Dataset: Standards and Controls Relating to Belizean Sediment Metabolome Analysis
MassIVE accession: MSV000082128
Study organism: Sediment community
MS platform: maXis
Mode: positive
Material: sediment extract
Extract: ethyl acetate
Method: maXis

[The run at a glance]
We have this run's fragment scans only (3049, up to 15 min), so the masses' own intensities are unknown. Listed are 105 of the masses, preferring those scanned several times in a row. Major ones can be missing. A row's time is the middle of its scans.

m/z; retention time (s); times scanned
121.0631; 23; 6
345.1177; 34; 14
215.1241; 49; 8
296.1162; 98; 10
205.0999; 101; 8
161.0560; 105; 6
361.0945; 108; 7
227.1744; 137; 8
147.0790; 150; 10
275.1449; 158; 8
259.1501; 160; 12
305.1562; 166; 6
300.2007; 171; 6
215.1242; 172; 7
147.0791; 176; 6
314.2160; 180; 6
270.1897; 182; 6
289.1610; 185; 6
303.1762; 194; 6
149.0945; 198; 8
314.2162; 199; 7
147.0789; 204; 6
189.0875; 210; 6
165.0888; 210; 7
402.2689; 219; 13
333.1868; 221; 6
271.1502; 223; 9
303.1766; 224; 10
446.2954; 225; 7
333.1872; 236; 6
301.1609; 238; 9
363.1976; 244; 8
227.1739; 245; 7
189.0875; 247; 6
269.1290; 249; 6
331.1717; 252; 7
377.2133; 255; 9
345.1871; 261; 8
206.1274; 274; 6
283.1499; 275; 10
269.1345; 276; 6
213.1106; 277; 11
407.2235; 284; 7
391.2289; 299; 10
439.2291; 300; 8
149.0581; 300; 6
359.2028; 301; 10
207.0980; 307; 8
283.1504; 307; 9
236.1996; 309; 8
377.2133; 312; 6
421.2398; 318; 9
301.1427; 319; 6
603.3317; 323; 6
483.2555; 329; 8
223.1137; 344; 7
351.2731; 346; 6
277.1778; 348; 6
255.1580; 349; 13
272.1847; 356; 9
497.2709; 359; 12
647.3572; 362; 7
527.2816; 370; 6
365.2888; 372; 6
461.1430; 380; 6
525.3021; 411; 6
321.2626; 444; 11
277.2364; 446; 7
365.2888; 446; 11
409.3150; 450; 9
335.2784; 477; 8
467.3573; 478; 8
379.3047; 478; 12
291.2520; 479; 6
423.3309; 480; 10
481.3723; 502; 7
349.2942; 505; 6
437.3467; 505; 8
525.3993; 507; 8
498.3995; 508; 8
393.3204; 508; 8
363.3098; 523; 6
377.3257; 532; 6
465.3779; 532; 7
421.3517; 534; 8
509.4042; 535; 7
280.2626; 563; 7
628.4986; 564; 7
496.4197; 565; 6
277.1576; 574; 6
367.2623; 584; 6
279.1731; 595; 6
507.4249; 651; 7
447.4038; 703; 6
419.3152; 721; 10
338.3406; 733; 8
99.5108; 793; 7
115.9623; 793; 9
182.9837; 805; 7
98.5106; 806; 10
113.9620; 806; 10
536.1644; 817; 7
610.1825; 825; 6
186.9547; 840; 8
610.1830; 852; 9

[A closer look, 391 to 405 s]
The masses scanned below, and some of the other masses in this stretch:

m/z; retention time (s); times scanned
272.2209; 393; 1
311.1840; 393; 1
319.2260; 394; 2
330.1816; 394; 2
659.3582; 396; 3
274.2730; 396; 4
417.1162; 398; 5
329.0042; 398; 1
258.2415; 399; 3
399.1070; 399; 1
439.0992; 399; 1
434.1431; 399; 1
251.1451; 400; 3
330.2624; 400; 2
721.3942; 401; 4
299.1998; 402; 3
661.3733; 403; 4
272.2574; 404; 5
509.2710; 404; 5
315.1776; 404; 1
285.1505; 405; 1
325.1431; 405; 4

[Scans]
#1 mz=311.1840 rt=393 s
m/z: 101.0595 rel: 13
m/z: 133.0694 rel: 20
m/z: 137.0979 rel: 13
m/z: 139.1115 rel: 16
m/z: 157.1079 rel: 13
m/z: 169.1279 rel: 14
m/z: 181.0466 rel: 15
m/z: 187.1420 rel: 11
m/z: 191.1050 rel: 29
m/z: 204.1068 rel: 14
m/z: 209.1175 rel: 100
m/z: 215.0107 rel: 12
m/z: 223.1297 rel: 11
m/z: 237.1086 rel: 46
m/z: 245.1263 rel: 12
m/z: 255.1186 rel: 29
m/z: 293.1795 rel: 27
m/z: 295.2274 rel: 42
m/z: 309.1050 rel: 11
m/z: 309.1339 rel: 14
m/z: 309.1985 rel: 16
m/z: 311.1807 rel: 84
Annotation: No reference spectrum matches. Formula: undetermined. Small ions: 101.0595 C5H9O2+.

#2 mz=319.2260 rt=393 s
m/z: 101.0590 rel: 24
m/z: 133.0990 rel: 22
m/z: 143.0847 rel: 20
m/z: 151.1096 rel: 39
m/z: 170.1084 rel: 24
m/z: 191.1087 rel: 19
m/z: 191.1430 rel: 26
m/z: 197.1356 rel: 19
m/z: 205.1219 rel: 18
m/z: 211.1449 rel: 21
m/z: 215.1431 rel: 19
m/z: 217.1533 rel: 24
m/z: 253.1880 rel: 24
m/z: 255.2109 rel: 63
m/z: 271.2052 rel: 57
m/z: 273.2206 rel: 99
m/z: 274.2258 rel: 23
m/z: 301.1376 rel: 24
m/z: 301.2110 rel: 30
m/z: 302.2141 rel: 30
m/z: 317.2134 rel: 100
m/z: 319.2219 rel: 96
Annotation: Ion C20H31O3+, likely [M+H]+ of C20H30O3; structure open.

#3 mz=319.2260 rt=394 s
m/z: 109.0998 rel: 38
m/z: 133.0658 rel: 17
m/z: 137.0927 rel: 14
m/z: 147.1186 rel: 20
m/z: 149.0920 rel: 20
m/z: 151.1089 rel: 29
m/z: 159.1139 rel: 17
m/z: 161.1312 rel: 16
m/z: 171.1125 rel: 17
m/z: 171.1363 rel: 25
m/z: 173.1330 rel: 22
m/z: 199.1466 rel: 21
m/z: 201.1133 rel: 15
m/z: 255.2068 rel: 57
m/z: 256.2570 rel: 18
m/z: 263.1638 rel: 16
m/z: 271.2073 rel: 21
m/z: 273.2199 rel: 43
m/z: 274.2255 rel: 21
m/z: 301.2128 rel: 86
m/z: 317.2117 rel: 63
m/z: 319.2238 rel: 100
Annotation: Ion formula C20H31O3+; adduct and structure open. This scan alone may not settle the call.

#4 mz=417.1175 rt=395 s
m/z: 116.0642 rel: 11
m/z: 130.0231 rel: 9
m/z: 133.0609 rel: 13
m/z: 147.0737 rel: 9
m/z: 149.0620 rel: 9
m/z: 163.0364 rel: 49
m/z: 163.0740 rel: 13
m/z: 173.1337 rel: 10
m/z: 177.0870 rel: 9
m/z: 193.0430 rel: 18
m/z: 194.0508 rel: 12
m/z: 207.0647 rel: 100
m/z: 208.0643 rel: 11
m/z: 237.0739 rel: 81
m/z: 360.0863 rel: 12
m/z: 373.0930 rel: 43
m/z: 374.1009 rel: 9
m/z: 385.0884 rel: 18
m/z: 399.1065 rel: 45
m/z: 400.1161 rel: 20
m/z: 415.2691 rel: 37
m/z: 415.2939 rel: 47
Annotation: Ion formula C21H21O9+; adduct and structure open.

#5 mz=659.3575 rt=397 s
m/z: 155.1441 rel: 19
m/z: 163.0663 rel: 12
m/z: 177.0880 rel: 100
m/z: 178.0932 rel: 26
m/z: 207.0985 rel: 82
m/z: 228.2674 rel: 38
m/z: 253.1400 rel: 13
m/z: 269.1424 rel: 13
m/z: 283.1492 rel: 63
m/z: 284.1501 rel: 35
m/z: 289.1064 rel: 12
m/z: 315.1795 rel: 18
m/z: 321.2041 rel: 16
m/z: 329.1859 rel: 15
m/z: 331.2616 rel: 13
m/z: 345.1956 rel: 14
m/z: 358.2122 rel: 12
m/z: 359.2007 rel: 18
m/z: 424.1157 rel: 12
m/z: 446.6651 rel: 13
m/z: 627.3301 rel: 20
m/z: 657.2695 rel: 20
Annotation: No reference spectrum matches. Formula: undetermined. Neutral losses: CH4O to 627.3301.

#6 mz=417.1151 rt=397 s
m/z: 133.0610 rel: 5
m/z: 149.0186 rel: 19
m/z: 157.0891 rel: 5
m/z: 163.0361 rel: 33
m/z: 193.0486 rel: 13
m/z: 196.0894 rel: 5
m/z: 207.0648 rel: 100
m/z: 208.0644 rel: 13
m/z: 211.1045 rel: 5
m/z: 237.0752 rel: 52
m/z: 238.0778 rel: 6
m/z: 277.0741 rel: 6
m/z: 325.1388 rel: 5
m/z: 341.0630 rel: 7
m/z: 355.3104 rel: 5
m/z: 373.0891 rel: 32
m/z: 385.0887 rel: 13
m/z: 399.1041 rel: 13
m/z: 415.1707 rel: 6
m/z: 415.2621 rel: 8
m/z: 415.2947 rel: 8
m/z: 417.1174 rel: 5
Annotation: Ion formula C21H21O9+; adduct and structure open. This scan alone may not settle the call.

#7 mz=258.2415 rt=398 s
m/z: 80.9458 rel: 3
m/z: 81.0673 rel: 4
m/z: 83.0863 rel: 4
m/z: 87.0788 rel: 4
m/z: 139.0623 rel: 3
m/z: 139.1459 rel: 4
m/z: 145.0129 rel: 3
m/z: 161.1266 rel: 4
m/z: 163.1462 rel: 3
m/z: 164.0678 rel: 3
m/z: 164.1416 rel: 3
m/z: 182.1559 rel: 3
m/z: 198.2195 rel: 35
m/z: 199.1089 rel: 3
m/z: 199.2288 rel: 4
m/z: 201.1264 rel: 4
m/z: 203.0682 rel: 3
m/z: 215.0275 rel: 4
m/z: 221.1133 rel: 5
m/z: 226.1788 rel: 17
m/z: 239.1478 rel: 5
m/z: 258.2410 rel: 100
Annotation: Best ion formula, uncertain: C15H32NO2+.

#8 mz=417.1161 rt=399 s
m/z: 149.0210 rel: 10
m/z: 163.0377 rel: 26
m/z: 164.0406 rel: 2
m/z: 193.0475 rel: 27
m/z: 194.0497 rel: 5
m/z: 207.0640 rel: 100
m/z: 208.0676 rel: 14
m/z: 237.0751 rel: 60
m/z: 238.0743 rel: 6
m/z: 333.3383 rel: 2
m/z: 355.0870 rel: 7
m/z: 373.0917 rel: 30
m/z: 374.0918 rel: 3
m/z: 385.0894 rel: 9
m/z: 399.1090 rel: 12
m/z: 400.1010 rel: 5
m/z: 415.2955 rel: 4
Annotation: Best ion formula, uncertain: C21H21O9+. This scan alone may not settle the call. Confidence 0.89.
Chance of each structure for C21H20O9 [M+H]+: COC(=O)c1ccc(C(=O)OCCOC(=O)c2ccc(C(=O)OCCO)cc2)cc1: 24%; something else: 76%
Fragment ions: 385.0894 C20H17O8+ (loss of CH4O); 237.0751 C12H13O5+; 207.0640 C11H11O4+; 193.0475 C10H9O4+; 163.0377 C9H7O3+

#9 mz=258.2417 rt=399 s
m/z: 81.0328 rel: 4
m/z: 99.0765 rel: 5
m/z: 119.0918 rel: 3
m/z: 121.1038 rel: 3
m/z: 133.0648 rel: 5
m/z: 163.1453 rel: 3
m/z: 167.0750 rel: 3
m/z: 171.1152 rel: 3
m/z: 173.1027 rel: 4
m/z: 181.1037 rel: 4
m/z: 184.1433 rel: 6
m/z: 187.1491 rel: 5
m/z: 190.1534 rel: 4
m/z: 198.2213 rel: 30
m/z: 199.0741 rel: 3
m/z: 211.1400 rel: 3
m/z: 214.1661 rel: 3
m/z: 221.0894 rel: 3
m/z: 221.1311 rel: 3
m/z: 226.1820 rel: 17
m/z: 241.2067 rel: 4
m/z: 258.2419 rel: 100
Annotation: Best ion formula, uncertain: C15H32NO2+.

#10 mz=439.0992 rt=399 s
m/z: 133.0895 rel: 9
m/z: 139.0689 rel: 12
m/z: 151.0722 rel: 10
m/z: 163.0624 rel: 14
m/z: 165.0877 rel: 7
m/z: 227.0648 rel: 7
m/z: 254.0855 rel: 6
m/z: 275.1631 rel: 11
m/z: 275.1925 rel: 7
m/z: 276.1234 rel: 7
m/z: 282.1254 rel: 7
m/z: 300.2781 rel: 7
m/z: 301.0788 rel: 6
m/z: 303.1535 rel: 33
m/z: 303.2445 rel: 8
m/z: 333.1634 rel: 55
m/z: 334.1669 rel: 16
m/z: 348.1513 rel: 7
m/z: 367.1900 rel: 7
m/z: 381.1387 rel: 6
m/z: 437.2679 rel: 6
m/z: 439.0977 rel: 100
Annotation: Best ion formula, uncertain: C21H20NaO9+. Another ion of the same compound would help confirm this. Much of the strong signal is not assigned to this ion.

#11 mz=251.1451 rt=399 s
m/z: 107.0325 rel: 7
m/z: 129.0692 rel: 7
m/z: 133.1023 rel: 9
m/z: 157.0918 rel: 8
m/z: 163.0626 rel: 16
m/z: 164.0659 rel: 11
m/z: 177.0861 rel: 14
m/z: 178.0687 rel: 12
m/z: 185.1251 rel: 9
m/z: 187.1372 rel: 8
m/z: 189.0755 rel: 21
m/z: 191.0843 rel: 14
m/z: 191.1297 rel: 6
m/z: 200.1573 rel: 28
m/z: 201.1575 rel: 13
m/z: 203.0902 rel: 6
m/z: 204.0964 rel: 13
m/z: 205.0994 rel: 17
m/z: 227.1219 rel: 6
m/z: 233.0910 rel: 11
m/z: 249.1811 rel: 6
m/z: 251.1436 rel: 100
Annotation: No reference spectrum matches. Formula: undetermined.

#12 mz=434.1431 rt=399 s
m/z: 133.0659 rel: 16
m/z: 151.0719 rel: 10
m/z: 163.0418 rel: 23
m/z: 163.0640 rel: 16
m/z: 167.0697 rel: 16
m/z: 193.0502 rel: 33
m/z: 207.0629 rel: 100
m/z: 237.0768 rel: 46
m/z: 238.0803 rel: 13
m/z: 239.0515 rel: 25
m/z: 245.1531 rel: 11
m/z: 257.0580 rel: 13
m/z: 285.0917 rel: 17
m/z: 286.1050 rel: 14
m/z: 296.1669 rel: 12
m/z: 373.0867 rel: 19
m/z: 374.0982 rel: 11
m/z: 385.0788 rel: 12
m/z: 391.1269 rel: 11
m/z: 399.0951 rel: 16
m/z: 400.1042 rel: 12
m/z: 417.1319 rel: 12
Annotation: Best ion formula, uncertain: C21H24NO9+.

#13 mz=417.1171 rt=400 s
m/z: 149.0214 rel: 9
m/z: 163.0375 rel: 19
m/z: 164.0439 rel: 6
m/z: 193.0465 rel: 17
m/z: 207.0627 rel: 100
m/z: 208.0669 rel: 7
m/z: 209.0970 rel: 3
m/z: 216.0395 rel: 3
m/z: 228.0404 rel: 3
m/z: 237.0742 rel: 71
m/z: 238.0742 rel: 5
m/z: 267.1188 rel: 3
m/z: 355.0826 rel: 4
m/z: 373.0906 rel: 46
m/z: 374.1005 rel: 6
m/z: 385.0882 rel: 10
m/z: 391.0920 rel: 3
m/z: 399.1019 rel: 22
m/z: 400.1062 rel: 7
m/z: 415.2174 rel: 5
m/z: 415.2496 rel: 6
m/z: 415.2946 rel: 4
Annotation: Ion formula C21H21O9+; adduct and structure open. This scan alone may not settle the call. Confidence 0.93.
Chance of each structure for C21H20O9 [M+H]+: COC(=O)c1ccc(C(=O)OCCOC(=O)c2ccc(C(=O)OCCO)cc2)cc1: 24%; something else: 76%
Fragment ions: 385.0882 C20H17O8+ (loss of CH4O); 373.0906 C19H17O8+ (loss of C2H4O); 237.0742 C12H13O5+; 163.0375 C9H7O3+; 149.0214 C8H5O3+

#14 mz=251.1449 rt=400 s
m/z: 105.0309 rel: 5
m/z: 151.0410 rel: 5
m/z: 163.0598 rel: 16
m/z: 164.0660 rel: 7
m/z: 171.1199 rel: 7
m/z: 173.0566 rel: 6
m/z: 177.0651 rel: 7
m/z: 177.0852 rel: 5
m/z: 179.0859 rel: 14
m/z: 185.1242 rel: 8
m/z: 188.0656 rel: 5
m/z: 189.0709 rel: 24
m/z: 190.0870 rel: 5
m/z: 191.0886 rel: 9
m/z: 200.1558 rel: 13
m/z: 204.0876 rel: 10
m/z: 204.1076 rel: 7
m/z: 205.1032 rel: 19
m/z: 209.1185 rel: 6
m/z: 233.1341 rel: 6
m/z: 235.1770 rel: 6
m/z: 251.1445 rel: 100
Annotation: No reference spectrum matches. Formula: undetermined. Neutral losses: H2O to 233.1341, C2H6O to 205.1032.

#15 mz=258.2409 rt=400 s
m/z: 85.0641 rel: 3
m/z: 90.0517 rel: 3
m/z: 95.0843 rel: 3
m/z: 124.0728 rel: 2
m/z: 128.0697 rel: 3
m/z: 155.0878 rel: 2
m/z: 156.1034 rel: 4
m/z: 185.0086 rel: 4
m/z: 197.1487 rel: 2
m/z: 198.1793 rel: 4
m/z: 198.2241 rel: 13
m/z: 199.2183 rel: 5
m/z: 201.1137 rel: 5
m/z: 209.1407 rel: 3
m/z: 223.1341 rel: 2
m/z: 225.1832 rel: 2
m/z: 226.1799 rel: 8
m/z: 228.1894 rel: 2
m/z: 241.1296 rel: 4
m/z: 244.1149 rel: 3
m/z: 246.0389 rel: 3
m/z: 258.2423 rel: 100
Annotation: Best ion formula, uncertain: C15H32NO2+. This scan alone may not settle the call.

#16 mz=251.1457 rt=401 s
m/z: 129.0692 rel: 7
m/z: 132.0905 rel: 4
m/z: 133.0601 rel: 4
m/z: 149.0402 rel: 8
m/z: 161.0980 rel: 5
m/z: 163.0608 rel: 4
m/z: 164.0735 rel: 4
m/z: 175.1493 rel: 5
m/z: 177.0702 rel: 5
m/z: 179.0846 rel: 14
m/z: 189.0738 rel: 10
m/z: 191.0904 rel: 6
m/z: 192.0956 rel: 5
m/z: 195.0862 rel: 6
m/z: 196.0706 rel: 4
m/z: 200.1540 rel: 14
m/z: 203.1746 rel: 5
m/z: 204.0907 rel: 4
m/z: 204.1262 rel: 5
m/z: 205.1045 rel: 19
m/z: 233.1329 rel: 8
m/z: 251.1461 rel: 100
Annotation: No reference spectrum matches. Formula: undetermined.

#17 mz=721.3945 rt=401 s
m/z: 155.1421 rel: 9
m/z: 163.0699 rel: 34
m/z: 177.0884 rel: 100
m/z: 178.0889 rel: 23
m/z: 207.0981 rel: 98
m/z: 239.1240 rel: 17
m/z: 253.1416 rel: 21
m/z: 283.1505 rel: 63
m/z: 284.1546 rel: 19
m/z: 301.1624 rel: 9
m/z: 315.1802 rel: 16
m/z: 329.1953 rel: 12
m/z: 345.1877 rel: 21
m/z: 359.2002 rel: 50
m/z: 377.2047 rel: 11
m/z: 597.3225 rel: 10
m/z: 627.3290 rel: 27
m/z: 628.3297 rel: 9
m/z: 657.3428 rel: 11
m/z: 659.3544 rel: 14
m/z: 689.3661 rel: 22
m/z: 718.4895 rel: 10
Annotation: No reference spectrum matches. Formula: undetermined. Neutral losses: CH4O to 689.3661. Small ions: 155.1421 C10H19O+.

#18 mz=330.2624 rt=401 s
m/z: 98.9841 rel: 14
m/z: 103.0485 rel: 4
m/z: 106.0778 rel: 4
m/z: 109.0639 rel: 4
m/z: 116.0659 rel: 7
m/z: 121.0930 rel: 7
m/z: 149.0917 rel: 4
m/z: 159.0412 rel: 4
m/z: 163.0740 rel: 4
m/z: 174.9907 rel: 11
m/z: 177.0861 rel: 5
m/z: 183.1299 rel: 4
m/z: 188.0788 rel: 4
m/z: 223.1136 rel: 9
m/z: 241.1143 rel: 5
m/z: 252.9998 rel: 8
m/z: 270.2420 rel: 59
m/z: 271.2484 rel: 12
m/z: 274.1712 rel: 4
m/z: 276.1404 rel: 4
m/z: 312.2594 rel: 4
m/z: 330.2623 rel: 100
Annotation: Best ion formula, uncertain: C18H36NO4+.

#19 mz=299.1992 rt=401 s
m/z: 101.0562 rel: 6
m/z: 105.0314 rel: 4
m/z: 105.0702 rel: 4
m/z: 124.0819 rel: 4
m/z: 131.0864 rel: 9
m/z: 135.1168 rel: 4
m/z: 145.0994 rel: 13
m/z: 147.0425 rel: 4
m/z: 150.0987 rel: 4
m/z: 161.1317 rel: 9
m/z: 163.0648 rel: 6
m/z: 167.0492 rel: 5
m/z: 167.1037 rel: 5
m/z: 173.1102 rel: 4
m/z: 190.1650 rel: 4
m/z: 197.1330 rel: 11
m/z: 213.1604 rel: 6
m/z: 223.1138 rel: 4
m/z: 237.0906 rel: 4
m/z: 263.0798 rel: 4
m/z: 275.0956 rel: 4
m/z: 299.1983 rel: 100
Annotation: Best ion formula, uncertain: C20H27O2+.

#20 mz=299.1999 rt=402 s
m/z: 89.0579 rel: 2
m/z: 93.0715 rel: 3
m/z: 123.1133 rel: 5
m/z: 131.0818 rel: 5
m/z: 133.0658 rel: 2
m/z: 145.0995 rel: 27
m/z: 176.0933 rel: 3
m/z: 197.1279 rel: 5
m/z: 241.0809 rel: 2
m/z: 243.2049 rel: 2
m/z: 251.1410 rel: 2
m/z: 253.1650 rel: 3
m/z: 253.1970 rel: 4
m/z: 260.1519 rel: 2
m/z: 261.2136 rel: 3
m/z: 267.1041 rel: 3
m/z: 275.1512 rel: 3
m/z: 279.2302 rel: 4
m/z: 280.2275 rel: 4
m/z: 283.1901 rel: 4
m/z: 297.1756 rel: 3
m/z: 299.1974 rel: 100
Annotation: Ion formula C20H27O2+; adduct and structure open.

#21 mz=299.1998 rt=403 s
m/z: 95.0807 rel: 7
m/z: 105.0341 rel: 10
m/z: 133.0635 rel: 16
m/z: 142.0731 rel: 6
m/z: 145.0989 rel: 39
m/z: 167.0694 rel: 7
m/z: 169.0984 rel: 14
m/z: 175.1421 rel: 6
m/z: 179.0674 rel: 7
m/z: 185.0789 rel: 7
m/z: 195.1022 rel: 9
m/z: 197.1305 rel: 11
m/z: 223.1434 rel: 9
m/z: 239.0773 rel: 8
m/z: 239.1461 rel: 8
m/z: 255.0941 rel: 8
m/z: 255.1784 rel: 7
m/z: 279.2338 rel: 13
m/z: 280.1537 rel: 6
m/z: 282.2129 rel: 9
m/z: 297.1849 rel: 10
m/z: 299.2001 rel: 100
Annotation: Best ion formula, uncertain: C20H27O2+. This scan alone may not settle the call.

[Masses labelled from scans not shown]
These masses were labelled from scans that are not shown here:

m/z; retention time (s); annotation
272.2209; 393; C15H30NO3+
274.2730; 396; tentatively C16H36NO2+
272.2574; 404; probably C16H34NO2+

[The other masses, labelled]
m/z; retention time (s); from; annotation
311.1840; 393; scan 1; unknown
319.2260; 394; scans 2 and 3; probably C20H30O3 [M+H]+
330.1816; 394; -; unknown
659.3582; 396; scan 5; unknown
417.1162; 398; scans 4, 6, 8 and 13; probably C21H21O9+
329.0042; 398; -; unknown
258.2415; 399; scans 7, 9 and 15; tentatively C15H32NO2+
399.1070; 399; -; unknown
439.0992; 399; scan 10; tentatively C21H20NaO9+ (the spectrum may be mixed)
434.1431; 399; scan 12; tentatively C21H24NO9+
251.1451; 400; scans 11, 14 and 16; unknown
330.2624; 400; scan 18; tentatively C18H36NO4+
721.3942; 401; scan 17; unknown
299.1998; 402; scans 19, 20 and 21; tentatively C20H27O2+
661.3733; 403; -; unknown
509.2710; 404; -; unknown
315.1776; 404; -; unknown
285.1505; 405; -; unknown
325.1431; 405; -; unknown